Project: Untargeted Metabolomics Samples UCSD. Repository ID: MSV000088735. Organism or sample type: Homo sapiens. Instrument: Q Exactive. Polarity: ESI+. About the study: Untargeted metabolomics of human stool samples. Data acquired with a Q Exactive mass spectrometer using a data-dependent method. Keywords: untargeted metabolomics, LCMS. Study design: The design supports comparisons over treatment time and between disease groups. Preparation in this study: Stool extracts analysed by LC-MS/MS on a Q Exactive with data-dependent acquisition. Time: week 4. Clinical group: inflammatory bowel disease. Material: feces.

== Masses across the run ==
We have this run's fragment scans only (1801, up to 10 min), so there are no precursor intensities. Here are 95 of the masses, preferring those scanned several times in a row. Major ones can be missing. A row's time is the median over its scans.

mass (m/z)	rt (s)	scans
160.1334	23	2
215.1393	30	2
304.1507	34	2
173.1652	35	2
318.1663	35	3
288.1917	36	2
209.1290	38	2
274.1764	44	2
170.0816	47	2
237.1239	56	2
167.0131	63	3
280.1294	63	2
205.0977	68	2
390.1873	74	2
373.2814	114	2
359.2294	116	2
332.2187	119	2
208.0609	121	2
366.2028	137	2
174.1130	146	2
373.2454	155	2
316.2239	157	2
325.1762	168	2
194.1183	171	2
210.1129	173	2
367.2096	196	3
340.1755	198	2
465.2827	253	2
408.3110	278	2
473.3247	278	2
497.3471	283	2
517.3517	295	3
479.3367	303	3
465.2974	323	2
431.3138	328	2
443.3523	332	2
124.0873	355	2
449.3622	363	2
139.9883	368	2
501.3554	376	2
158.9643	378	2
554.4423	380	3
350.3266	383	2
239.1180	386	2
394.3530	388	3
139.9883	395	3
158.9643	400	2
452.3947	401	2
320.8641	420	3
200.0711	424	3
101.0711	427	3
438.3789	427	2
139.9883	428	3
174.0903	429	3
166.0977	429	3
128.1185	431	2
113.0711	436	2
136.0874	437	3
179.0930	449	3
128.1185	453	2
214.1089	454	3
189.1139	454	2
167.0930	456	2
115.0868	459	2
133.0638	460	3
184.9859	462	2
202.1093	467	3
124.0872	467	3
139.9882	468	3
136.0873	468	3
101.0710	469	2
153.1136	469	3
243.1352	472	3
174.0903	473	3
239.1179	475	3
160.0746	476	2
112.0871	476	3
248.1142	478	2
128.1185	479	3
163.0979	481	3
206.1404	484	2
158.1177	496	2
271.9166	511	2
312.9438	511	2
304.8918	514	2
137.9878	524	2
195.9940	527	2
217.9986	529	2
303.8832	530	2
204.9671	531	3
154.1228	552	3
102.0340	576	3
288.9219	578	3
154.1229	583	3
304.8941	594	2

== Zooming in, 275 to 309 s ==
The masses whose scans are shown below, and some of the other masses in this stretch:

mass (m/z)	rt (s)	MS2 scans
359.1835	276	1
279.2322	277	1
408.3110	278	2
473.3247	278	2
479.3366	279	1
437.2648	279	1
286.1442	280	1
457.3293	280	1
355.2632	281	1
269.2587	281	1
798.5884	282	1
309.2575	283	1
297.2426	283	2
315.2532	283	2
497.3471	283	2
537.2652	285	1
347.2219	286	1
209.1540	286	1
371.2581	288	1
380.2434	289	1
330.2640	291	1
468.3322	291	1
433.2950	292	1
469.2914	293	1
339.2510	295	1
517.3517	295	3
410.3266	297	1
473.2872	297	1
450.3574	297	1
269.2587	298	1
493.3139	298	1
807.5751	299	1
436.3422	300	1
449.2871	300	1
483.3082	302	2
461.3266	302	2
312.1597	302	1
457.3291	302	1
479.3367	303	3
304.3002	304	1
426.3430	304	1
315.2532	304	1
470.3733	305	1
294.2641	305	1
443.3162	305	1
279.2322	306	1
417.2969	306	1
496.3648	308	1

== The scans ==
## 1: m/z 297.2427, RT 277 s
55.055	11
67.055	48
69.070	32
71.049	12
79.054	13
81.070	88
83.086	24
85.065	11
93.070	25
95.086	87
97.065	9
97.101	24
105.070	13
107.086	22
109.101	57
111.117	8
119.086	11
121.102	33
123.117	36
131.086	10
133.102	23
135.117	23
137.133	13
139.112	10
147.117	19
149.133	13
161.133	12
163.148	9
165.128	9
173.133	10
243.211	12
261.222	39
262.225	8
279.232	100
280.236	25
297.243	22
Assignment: The ion is C18H33O3+. Estimated probability 1.00.
Peak formulas, by exact mass: m/z 55.055 C4H7+; m/z 67.055 C5H7+; m/z 69.070 C5H9+; m/z 71.049 C4H7O+; m/z 79.054 C6H7+; m/z 81.070 C6H9+; m/z 83.086 C6H11+; m/z 85.065 C5H9O+; m/z 93.070 C7H9+; m/z 95.086 C7H11+; m/z 97.065 C6H9O+; m/z 97.101 C7H13+; m/z 105.070 C8H9+; m/z 107.086 C8H11+; m/z 109.101 C8H13+; m/z 111.117 C8H15+; m/z 119.086 C9H11+; m/z 121.102 C9H13+; m/z 123.117 C9H15+; m/z 131.086 C10H11+; m/z 133.102 C10H13+; m/z 135.117 C10H15+; m/z 137.133 C10H17+; m/z 139.112 C9H15O+; m/z 147.117 C11H15+; m/z 149.133 C11H17+; m/z 161.133 C12H17+; m/z 163.148 C12H19+; m/z 165.128 C11H17O+; m/z 243.211 C18H27+ (loss of 3 H2O); m/z 261.222 C18H29O+ (loss of 2 H2O); m/z 279.232 C18H31O2+ (loss of H2O); m/z 297.243 C18H33O3+ (precursor)

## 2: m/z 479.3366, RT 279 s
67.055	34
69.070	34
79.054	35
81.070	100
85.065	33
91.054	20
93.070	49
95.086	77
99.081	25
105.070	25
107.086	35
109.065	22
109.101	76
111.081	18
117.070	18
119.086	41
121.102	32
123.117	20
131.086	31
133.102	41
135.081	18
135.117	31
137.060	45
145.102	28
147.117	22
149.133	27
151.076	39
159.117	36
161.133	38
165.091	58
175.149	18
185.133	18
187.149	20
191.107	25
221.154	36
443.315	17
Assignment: Likely formula C28H46O6 ([M+H]+, ion C28H47O6+). Estimated probability 0.81.
Peak formulas, by exact mass: m/z 67.055 C5H7+; m/z 69.070 C5H9+; m/z 79.054 C6H7+; m/z 81.070 C6H9+; m/z 85.065 C5H9O+; m/z 91.054 C7H7+; m/z 93.070 C7H9+; m/z 95.086 C7H11+; m/z 99.081 C6H11O+; m/z 105.070 C8H9+; m/z 107.086 C8H11+; m/z 109.065 C7H9O+; m/z 109.101 C8H13+; m/z 111.081 C7H11O+; m/z 117.070 C9H9+; m/z 119.086 C9H11+; m/z 121.102 C9H13+; m/z 123.117 C9H15+; m/z 131.086 C10H11+; m/z 133.102 C10H13+; m/z 135.081 C9H11O+; m/z 135.117 C10H15+; m/z 137.060 C8H9O2+; m/z 145.102 C11H13+; m/z 147.117 C11H15+; m/z 149.133 C11H17+; m/z 151.076 C9H11O2+; m/z 159.117 C12H15+; m/z 161.133 C12H17+; m/z 165.091 C10H13O2+; m/z 175.149 C13H19+; m/z 185.133 C14H17+; m/z 187.149 C14H19+; m/z 191.107 C12H15O2+; m/z 221.154 C14H21O2+; m/z 443.315 C28H43O4+ (loss of 2 H2O)

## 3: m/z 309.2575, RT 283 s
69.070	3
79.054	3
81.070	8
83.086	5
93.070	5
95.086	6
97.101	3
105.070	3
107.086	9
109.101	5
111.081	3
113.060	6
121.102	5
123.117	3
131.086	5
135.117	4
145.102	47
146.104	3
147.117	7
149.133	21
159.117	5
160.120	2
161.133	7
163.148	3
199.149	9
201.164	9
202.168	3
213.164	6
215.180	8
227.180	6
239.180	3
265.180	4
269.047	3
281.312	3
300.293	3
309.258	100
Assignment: Best ion formula, uncertain: C23H33+. Estimated probability 0.58.
Peak formulas, by exact mass: m/z 69.070 C5H9+; m/z 79.054 C6H7+; m/z 81.070 C6H9+; m/z 83.086 C6H11+; m/z 93.070 C7H9+; m/z 95.086 C7H11+; m/z 97.101 C7H13+; m/z 105.070 C8H9+; m/z 107.086 C8H11+; m/z 109.101 C8H13+; m/z 121.102 C9H13+; m/z 123.117 C9H15+; m/z 131.086 C10H11+; m/z 135.117 C10H15+; m/z 145.102 C11H13+; m/z 147.117 C11H15+; m/z 149.133 C11H17+; m/z 159.117 C12H15+; m/z 161.133 C12H17+; m/z 163.148 C12H19+; m/z 199.149 C15H19+; m/z 201.164 C15H21+; m/z 213.164 C16H21+ (loss of C7H12); m/z 215.180 C16H23+ (loss of C7H10); m/z 227.180 C17H23+ (loss of C6H10); m/z 239.180 C18H23+ (loss of C5H10); m/z 309.258 C23H33+ (precursor)

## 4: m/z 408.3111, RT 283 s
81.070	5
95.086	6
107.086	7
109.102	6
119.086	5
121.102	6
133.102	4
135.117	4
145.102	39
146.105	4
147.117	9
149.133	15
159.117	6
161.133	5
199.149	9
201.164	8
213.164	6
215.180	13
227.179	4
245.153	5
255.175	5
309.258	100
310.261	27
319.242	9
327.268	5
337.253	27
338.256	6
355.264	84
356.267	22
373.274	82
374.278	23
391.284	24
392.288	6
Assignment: Level 3: C24H38O4 | [M+NH4]+ | 12-Ketolithocholic acid or isomer | CC(CCC(=O)O)C1CCC2C3CCC4CC(O)CCC4(C)C3CC(=O)C12C.
Peak formulas, by exact mass: m/z 81.070 C6H9+; m/z 95.086 C7H11+; m/z 107.086 C8H11+; m/z 109.102 C8H13+; m/z 119.086 C9H11+; m/z 121.102 C9H13+; m/z 133.102 C10H13+; m/z 135.117 C10H15+; m/z 145.102 C11H13+; m/z 147.117 C11H15+; m/z 149.133 C11H17+; m/z 159.117 C12H15+; m/z 161.133 C12H17+; m/z 199.149 C15H19+; m/z 201.164 C15H21+; m/z 213.164 C16H21+; m/z 215.180 C16H23+; m/z 309.258 C23H33+; m/z 337.253 C24H33O+; m/z 355.264 C24H35O2+ (loss of 2 H2O + NH3); m/z 373.274 C24H37O3+ (loss of H2O + NH3); m/z 391.284 C24H39O4+ (loss of NH3)

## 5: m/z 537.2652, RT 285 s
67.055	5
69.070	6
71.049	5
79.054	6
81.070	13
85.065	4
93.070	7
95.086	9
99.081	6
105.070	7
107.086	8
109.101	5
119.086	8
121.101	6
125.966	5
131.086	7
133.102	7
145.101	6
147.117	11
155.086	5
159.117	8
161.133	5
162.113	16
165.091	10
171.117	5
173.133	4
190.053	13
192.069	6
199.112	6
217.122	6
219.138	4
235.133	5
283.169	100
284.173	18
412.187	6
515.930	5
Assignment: Candidate ion formulas, none certain: C23H41N2O12+, score 0.22. Low-mass fragments fit 162.113 C7H16NO3+, 161.133 C12H17+, 159.117 C12H15+, 155.086 C12H11+, 147.117 C11H15+, 145.101 C11H13+, 133.102 C10H13+, 131.086 C10H11+, 121.101 C9H13+, 119.086 C9H11+, 107.086 C8H11+, 105.070 C8H9+, 99.081 C6H11O+, 95.086 C7H11+, 93.070 C7H9+, 81.070 C6H9+, 79.054 C6H7+, 69.070 C5H9+, 67.055 C5H7+.

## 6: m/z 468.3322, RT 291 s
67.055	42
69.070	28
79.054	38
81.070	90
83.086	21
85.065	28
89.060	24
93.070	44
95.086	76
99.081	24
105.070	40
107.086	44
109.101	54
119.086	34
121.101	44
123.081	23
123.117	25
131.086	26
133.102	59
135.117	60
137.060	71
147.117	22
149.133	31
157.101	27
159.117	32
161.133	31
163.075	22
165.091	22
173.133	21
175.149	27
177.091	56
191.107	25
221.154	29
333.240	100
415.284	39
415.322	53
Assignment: Likely formula C26H42O6 ([M+NH4]+, ion C26H46NO6+). Estimated probability 0.82.
Peak formulas, by exact mass: m/z 67.055 C5H7+; m/z 69.070 C5H9+; m/z 79.054 C6H7+; m/z 81.070 C6H9+; m/z 83.086 C6H11+; m/z 85.065 C5H9O+; m/z 93.070 C7H9+; m/z 95.086 C7H11+; m/z 99.081 C6H11O+; m/z 105.070 C8H9+; m/z 107.086 C8H11+; m/z 109.101 C8H13+; m/z 119.086 C9H11+; m/z 121.101 C9H13+; m/z 123.081 C8H11O+; m/z 123.117 C9H15+; m/z 131.086 C10H11+; m/z 133.102 C10H13+; m/z 135.117 C10H15+; m/z 137.060 C8H9O2+; m/z 147.117 C11H15+; m/z 149.133 C11H17+; m/z 157.101 C12H13+; m/z 159.117 C12H15+; m/z 161.133 C12H17+; m/z 163.075 C10H11O2+; m/z 165.091 C10H13O2+; m/z 173.133 C13H17+; m/z 175.149 C13H19+; m/z 177.091 C11H13O2+; m/z 191.107 C12H15O2+; m/z 221.154 C14H21O2+; m/z 415.284 C26H39O4+ (loss of 2 H2O + NH3)

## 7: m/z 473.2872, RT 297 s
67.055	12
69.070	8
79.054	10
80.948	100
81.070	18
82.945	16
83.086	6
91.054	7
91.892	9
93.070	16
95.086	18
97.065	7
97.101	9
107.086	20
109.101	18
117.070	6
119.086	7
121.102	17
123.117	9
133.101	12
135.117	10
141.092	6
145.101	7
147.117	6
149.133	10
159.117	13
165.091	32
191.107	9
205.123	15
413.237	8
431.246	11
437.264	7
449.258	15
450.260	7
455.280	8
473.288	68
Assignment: Best ion formula, uncertain: C26H42NaO6+. Estimated probability 0.58.
Peak formulas, by exact mass: m/z 67.055 C5H7+; m/z 69.070 C5H9+; m/z 79.054 C6H7+; m/z 81.070 C6H9+; m/z 83.086 C6H11+; m/z 91.054 C7H7+; m/z 93.070 C7H9+; m/z 95.086 C7H11+; m/z 97.065 C6H9O+; m/z 97.101 C7H13+; m/z 107.086 C8H11+; m/z 109.101 C8H13+; m/z 117.070 C9H9+; m/z 119.086 C9H11+; m/z 121.102 C9H13+; m/z 123.117 C9H15+; m/z 133.101 C10H13+; m/z 135.117 C10H15+; m/z 141.092 C8H13O2+; m/z 145.101 C11H13+; m/z 147.117 C11H15+; m/z 149.133 C11H17+; m/z 159.117 C12H15+; m/z 165.091 C10H13O2+; m/z 191.107 C12H15O2+; m/z 205.123 C13H17O2+; m/z 473.288 C26H42NaO6+ (precursor)

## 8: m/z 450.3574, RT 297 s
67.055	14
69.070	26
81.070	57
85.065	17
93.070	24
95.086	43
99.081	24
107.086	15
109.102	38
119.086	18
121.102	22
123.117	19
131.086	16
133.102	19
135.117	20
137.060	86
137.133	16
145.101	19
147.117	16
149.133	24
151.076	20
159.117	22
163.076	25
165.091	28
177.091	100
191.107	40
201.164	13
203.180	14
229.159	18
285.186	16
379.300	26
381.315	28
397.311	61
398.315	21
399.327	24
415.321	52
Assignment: Best ion formula, uncertain: C27H48NO4+. Estimated probability 0.86.
Ranked candidates for C27H44O4 [M+NH4]+: Calcitetrol, C=C1C(=CC=C2CCCC3(C)C2CCC3C(C)CCC(O)C(C)(C)O)CC(O)CC1O, p=0.10; none of these, p=0.90
Peak formulas, by exact mass: m/z 67.055 C5H7+; m/z 69.070 C5H9+; m/z 81.070 C6H9+; m/z 85.065 C5H9O+; m/z 93.070 C7H9+; m/z 95.086 C7H11+; m/z 99.081 C6H11O+; m/z 107.086 C8H11+; m/z 109.102 C8H13+; m/z 119.086 C9H11+; m/z 121.102 C9H13+; m/z 123.117 C9H15+; m/z 131.086 C10H11+; m/z 133.102 C10H13+; m/z 135.117 C10H15+; m/z 137.060 C8H9O2+; m/z 137.133 C10H17+; m/z 145.101 C11H13+; m/z 147.117 C11H15+; m/z 149.133 C11H17+; m/z 151.076 C9H11O2+; m/z 159.117 C12H15+; m/z 163.076 C10H11O2+; m/z 165.091 C10H13O2+; m/z 177.091 C11H13O2+; m/z 191.107 C12H15O2+; m/z 201.164 C15H21+; m/z 203.180 C15H23+; m/z 229.159 C16H21O+; m/z 379.300 C27H39O+; m/z 397.311 C27H41O2+ (loss of 2 H2O + NH3); m/z 415.321 C27H43O3+ (loss of H2O + NH3)

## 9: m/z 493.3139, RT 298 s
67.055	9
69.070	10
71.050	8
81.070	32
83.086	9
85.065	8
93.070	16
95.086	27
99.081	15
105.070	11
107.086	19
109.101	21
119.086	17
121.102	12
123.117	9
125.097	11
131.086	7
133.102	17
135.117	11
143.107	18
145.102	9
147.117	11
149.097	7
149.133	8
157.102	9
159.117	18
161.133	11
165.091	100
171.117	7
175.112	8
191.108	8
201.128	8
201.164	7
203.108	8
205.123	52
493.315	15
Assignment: Candidate ion formulas, none certain: C26H46NaO7+, score 0.27. Low-mass fragments fit 171.117 C13H15+, 161.133 C12H17+, 159.117 C12H15+, 157.102 C12H13+, 149.133 C11H17+, 149.097 C10H13O+, 147.117 C11H15+, 145.102 C11H13+, 143.107 C8H15O2+, 135.117 C10H15+, 133.102 C10H13+, 131.086 C10H11+, 125.097 C8H13O+, 123.117 C9H15+, 121.102 C9H13+, 119.086 C9H11+, 109.101 C8H13+, 107.086 C8H11+, 105.070 C8H9+, 99.081 C6H11O+, 95.086 C7H11+, 93.070 C7H9+, 85.065 C5H9O+, 83.086 C6H11+, 81.070 C6H9+, 71.050 C4H7O+, 69.070 C5H9+, 67.055 C5H7+.

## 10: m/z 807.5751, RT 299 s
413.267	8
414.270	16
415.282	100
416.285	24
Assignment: The ion is C48H80NaO8+. Estimated probability 1.00.
Peak formulas, by exact mass: m/z 413.267 C24H38NaO4+; m/z 415.282 C24H40NaO4+

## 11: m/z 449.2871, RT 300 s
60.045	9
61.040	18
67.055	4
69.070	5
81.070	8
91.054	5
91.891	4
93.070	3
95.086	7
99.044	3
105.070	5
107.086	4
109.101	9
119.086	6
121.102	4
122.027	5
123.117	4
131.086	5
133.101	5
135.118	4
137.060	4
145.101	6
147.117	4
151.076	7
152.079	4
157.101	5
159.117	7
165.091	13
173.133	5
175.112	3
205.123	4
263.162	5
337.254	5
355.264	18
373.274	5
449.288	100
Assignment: Best ion formula, uncertain: C24H42NaO6+. A better scan would help confirm this. Estimated probability 0.80.
Peak formulas, by exact mass: m/z 67.055 C5H7+; m/z 69.070 C5H9+; m/z 81.070 C6H9+; m/z 91.054 C7H7+; m/z 93.070 C7H9+; m/z 95.086 C7H11+; m/z 99.044 C5H7O2+; m/z 105.070 C8H9+; m/z 107.086 C8H11+; m/z 109.101 C8H13+; m/z 119.086 C9H11+; m/z 121.102 C9H13+; m/z 123.117 C9H15+; m/z 131.086 C10H11+; m/z 133.101 C10H13+; m/z 135.118 C10H15+; m/z 137.060 C8H9O2+; m/z 145.101 C11H13+; m/z 147.117 C11H15+; m/z 151.076 C9H11O2+; m/z 157.101 C12H13+; m/z 159.117 C12H15+; m/z 165.091 C10H13O2+; m/z 173.133 C13H17+; m/z 175.112 C12H15O+; m/z 205.123 C13H17O2+; m/z 263.162 C14H24NaO3+; m/z 355.264 C24H35O2+; m/z 373.274 C24H37O3+; m/z 449.288 C24H42NaO6+ (precursor)

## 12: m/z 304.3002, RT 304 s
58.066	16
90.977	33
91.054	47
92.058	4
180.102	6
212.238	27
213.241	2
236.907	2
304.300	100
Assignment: [M]+ of C21H38N: Benzododecinium, CCCCCCCCCCCC[N+](C)(C)Cc1ccccc1, or an isomer much like it. Estimated probability 0.90.
Peak formulas, by exact mass: m/z 58.066 C3H8N+; m/z 91.054 C7H7+; m/z 212.238 C14H30N+ (loss of C7H8); m/z 304.300 C21H38N+ (precursor)

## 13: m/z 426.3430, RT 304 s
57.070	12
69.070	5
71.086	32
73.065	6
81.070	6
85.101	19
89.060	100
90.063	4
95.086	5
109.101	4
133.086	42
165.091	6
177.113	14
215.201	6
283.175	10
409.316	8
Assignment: Tentatively CCCCCCCCCOCCOCCOCCOCCOCCOCCO or a related isomer (C21H44O7, [M+NH4]+). Estimated probability 0.51.
Ranked candidates for C21H44O7 [M+NH4]+: CCCCCCCCCOCCOCCOCCOCCOCCOCCO, p=0.37; CC(C)CCCCCCOCCOCCOCCOCCOCCOCCO (in silico), p=0.04; none of these, p=0.59
Peak formulas, by exact mass: m/z 57.070 C4H9+; m/z 69.070 C5H9+; m/z 71.086 C5H11+; m/z 73.065 C4H9O+; m/z 81.070 C6H9+; m/z 85.101 C6H13+; m/z 89.060 C4H9O2+; m/z 95.086 C7H11+; m/z 109.101 C8H13+; m/z 133.086 C6H13O3+; m/z 165.091 C10H13O2+; m/z 177.113 C8H17O4+; m/z 215.201 C13H27O2+; m/z 283.175 C12H27O7+; m/z 409.316 C21H45O7+ (loss of NH3)

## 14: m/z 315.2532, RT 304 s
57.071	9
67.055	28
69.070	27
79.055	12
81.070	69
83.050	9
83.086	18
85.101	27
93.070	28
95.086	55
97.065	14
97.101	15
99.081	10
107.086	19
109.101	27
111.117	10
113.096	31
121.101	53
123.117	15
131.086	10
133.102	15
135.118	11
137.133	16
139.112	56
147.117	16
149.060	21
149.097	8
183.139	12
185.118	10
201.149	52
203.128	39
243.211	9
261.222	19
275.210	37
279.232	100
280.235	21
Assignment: Tentatively the lipid FA 18:1;O2 (C18H34O4, [M+H]+). Estimated probability 0.53.
Peak formulas, by exact mass: m/z 57.071 C4H9+; m/z 67.055 C5H7+; m/z 69.070 C5H9+; m/z 79.055 C6H7+; m/z 81.070 C6H9+; m/z 83.050 C5H7O+; m/z 83.086 C6H11+; m/z 85.101 C6H13+; m/z 93.070 C7H9+; m/z 95.086 C7H11+; m/z 97.065 C6H9O+; m/z 97.101 C7H13+; m/z 99.081 C6H11O+; m/z 107.086 C8H11+; m/z 109.101 C8H13+; m/z 111.117 C8H15+; m/z 113.096 C7H13O+; m/z 121.101 C9H13+; m/z 123.117 C9H15+; m/z 131.086 C10H11+; m/z 133.102 C10H13+; m/z 135.118 C10H15+; m/z 137.133 C10H17+; m/z 139.112 C9H15O+; m/z 147.117 C11H15+; m/z 149.097 C10H13O+; m/z 183.139 C11H19O2+; m/z 185.118 C10H17O3+; m/z 201.149 C11H21O3+; m/z 203.128 C10H19O4+; m/z 243.211 C18H27+; m/z 261.222 C18H29O+ (loss of 3 H2O); m/z 279.232 C18H31O2+ (loss of 2 H2O)

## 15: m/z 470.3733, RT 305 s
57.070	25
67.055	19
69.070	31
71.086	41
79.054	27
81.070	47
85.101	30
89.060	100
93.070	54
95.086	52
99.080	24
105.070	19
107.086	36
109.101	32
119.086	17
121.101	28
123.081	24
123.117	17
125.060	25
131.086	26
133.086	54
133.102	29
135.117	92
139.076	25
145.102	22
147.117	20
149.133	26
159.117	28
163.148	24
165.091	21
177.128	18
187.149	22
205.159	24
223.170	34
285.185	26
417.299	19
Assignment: Low-mass fragments fit 163.148 C12H19+, 159.117 C12H15+, 149.133 C11H17+, 147.117 C11H15+, 145.102 C11H13+, 139.076 C8H11O2+, 135.117 C10H15+, 133.102 C10H13+, 133.086 C6H13O3+, 131.086 C10H11+, 125.060 C7H9O2+, 123.117 C9H15+, 123.081 C8H11O+, 121.101 C9H13+, 119.086 C9H11+, 109.101 C8H13+, 107.086 C8H11+, 105.070 C8H9+, 99.080 C6H11O+, 95.086 C7H11+, 93.070 C7H9+, 89.060 C4H9O2+, 85.101 C6H13+, 81.070 C6H9+, 79.054 C6H7+, 71.086 C5H11+, 69.070 C5H9+, 67.055 C5H7+, 57.070 C4H9+. Possible markers: 133.086 (polyethylene glycol unit), 89.060 (polyethylene glycol unit).

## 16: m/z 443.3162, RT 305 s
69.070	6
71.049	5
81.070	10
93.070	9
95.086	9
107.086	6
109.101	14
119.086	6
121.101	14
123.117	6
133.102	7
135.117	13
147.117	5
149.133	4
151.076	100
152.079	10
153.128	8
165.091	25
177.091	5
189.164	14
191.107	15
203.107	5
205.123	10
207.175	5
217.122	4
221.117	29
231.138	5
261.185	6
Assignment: The ion is C28H43O4+. Estimated probability 0.99.
Peak formulas, by exact mass: m/z 69.070 C5H9+; m/z 71.049 C4H7O+; m/z 81.070 C6H9+; m/z 93.070 C7H9+; m/z 95.086 C7H11+; m/z 107.086 C8H11+; m/z 109.101 C8H13+; m/z 119.086 C9H11+; m/z 121.101 C9H13+; m/z 123.117 C9H15+; m/z 133.102 C10H13+; m/z 135.117 C10H15+; m/z 147.117 C11H15+; m/z 149.133 C11H17+; m/z 151.076 C9H11O2+; m/z 153.128 C10H17O+; m/z 165.091 C10H13O2+; m/z 177.091 C11H13O2+; m/z 189.164 C14H21+; m/z 191.107 C12H15O2+; m/z 203.107 C13H15O2+; m/z 205.123 C13H17O2+; m/z 207.175 C14H23O+; m/z 217.122 C14H17O2+; m/z 221.117 C13H17O3+; m/z 231.138 C15H19O2+; m/z 261.185 C17H25O2+

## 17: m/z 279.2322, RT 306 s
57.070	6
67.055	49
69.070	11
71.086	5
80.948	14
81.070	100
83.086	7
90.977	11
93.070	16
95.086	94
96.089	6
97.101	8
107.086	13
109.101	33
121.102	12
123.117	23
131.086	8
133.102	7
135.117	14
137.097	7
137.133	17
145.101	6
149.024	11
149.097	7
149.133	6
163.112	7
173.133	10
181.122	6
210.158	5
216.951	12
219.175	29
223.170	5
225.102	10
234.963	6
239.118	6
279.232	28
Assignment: Comes out with scan 14, and the two masses fit one molecule, C18H34O4, as [M+H]+ there and [M+H-2H2O]+ here. That would make the ion C18H31O2+.
Peak formulas, by exact mass: m/z 57.070 C4H9+; m/z 67.055 C5H7+; m/z 69.070 C5H9+; m/z 71.086 C5H11+; m/z 81.070 C6H9+; m/z 83.086 C6H11+; m/z 93.070 C7H9+; m/z 95.086 C7H11+; m/z 97.101 C7H13+; m/z 107.086 C8H11+; m/z 109.101 C8H13+; m/z 121.102 C9H13+; m/z 123.117 C9H15+; m/z 131.086 C10H11+; m/z 133.102 C10H13+; m/z 135.117 C10H15+; m/z 137.097 C9H13O+; m/z 137.133 C10H17+; m/z 145.101 C11H13+; m/z 149.097 C10H13O+; m/z 149.133 C11H17+; m/z 163.112 C11H15O+; m/z 181.122 C11H17O2+ (loss of C7H14); m/z 219.175 C15H23O+ (loss of C3H8O); m/z 223.170 C14H23O2+ (loss of C4H8); m/z 279.232 C18H31O2+ (precursor)

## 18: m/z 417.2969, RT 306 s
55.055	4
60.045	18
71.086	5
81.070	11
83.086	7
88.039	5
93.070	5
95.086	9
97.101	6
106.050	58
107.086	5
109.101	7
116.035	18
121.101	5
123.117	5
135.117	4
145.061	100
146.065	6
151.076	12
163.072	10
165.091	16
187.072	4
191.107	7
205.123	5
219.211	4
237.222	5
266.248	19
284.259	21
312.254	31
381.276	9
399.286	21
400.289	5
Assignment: The ion is C21H41N2O6+. Estimated probability 1.00. Likely class: Carboxylic acids and derivatives.
Peak formulas, by exact mass: m/z 55.055 C4H7+; m/z 60.045 C2H6NO+; m/z 71.086 C5H11+; m/z 81.070 C6H9+; m/z 83.086 C6H11+; m/z 88.039 C3H6NO2+; m/z 93.070 C7H9+; m/z 95.086 C7H11+; m/z 97.101 C7H13+; m/z 106.050 C3H8NO3+; m/z 107.086 C8H11+; m/z 109.101 C8H13+; m/z 116.035 C4H6NO3+; m/z 121.101 C9H13+; m/z 123.117 C9H15+; m/z 135.117 C10H15+; m/z 145.061 C5H9N2O3+; m/z 151.076 C9H11O2+; m/z 163.072 C5H11N2O4+; m/z 165.091 C10H13O2+; m/z 187.072 C7H11N2O4+; m/z 191.107 C12H15O2+; m/z 205.123 C13H17O2+; m/z 219.211 C16H27+; m/z 237.222 C16H29O+; m/z 266.248 C17H32NO+; m/z 284.259 C17H34NO2+; m/z 312.254 C18H34NO3+; m/z 381.276 C21H37N2O4+ (loss of 2 H2O); m/z 399.286 C21H39N2O5+ (loss of H2O)

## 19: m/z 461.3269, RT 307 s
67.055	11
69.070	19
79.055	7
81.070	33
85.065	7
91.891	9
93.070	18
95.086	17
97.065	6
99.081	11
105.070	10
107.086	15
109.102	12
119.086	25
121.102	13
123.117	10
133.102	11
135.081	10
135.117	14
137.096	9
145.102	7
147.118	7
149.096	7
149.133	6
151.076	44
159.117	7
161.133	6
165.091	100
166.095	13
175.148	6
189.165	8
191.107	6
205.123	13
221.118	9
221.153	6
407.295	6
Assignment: The ion is C28H45O5+. Estimated probability 0.97.
Peak formulas, by exact mass: m/z 67.055 C5H7+; m/z 69.070 C5H9+; m/z 79.055 C6H7+; m/z 81.070 C6H9+; m/z 85.065 C5H9O+; m/z 93.070 C7H9+; m/z 95.086 C7H11+; m/z 97.065 C6H9O+; m/z 99.081 C6H11O+; m/z 105.070 C8H9+; m/z 107.086 C8H11+; m/z 109.102 C8H13+; m/z 119.086 C9H11+; m/z 121.102 C9H13+; m/z 123.117 C9H15+; m/z 133.102 C10H13+; m/z 135.081 C9H11O+; m/z 135.117 C10H15+; m/z 137.096 C9H13O+; m/z 145.102 C11H13+; m/z 147.118 C11H15+; m/z 149.096 C10H13O+; m/z 149.133 C11H17+; m/z 151.076 C9H11O2+; m/z 159.117 C12H15+; m/z 161.133 C12H17+; m/z 165.091 C10H13O2+; m/z 175.148 C13H19+; m/z 189.165 C14H21+; m/z 191.107 C12H15O2+; m/z 205.123 C13H17O2+; m/z 221.118 C13H17O3+; m/z 221.153 C14H21O2+; m/z 407.295 C28H39O2+ (loss of 3 H2O)

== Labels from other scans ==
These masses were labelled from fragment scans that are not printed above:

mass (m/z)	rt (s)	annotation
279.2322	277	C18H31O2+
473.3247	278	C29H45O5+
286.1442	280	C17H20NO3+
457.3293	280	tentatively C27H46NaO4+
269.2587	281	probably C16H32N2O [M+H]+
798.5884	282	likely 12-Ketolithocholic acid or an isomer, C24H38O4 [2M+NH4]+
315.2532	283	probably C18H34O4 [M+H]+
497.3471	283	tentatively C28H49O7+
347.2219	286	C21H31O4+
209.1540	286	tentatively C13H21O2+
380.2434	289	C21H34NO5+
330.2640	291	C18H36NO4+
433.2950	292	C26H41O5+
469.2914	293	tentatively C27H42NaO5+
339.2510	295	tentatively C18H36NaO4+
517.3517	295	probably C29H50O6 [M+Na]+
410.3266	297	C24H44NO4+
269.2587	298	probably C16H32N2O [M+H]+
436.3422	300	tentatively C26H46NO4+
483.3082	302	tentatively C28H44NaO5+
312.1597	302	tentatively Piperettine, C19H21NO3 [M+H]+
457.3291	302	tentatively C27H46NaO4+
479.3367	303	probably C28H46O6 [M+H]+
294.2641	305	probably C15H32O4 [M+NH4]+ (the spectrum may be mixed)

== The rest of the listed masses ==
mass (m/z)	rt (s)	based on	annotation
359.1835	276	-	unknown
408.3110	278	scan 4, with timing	probably [M+NH4]+ of the molecule that gives 798.5884 (likely 12-Ketolithocholic acid or an isomer)
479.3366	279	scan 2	probably C28H46O6 [M+H]+
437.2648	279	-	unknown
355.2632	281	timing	probably [M+H-2H2O]+ of the molecule that gives 798.5884 (likely 12-Ketolithocholic acid or an isomer)
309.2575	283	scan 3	tentatively C23H33+
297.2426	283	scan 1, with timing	probably [M+H-H2O]+ of the molecule that gives 315.2532 (C18H34O4)
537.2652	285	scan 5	unknown
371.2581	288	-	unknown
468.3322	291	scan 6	probably C26H42O6 [M+NH4]+
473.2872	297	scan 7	tentatively C26H42NaO6+
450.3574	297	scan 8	tentatively C27H48NO4+
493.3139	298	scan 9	unknown
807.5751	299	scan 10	C48H80NaO8+
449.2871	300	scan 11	tentatively C24H42NaO6+
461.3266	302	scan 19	C28H45O5+
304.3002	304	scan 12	Benzododecinium or an isomer, C21H38N [M]+, usually a lab contaminant
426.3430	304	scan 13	tentatively CCCCCCCCCOCCOCCOCCOCCOCCOCCO or an isomer, C21H44O7 [M+NH4]+, usually a lab contaminant
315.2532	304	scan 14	tentatively FA 18:1;O2, C18H34O4 [M+H]+
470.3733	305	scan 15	unknown
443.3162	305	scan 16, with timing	probably [M+H-2H2O]+ of the molecule that gives 479.3367 (C28H46O6)
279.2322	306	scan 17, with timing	probably [M+H-2H2O]+ of the molecule that gives 315.2532 (tentatively FA 18:1;O2)
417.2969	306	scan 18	C21H41N2O6+
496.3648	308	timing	probably [M+NH4]+ of the molecule that gives 479.3367 (C28H46O6)

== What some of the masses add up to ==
- At 282 s, 3 masses probably come from one molecule, likely 12-Ketolithocholic acid or an isomer (C24H38O4): 798.5884 [2M+NH4]+, 408.3110 [M+NH4]+ and 355.2632 [M+H-2H2O]+.
- At 283 s, 2 masses probably come from one molecule, C18H34O4: 315.2532 [M+H]+ and 297.2426 [M+H-H2O]+.
- At 303 s, 3 masses probably come from one molecule, C28H46O6: 479.3367 [M+H]+, 496.3648 [M+NH4]+ and 443.3162 [M+H-2H2O]+.
- At 304 s, 2 masses probably come from one molecule, tentatively FA 18:1;O2 (C18H34O4): 315.2532 [M+H]+ and 279.2322 [M+H-2H2O]+.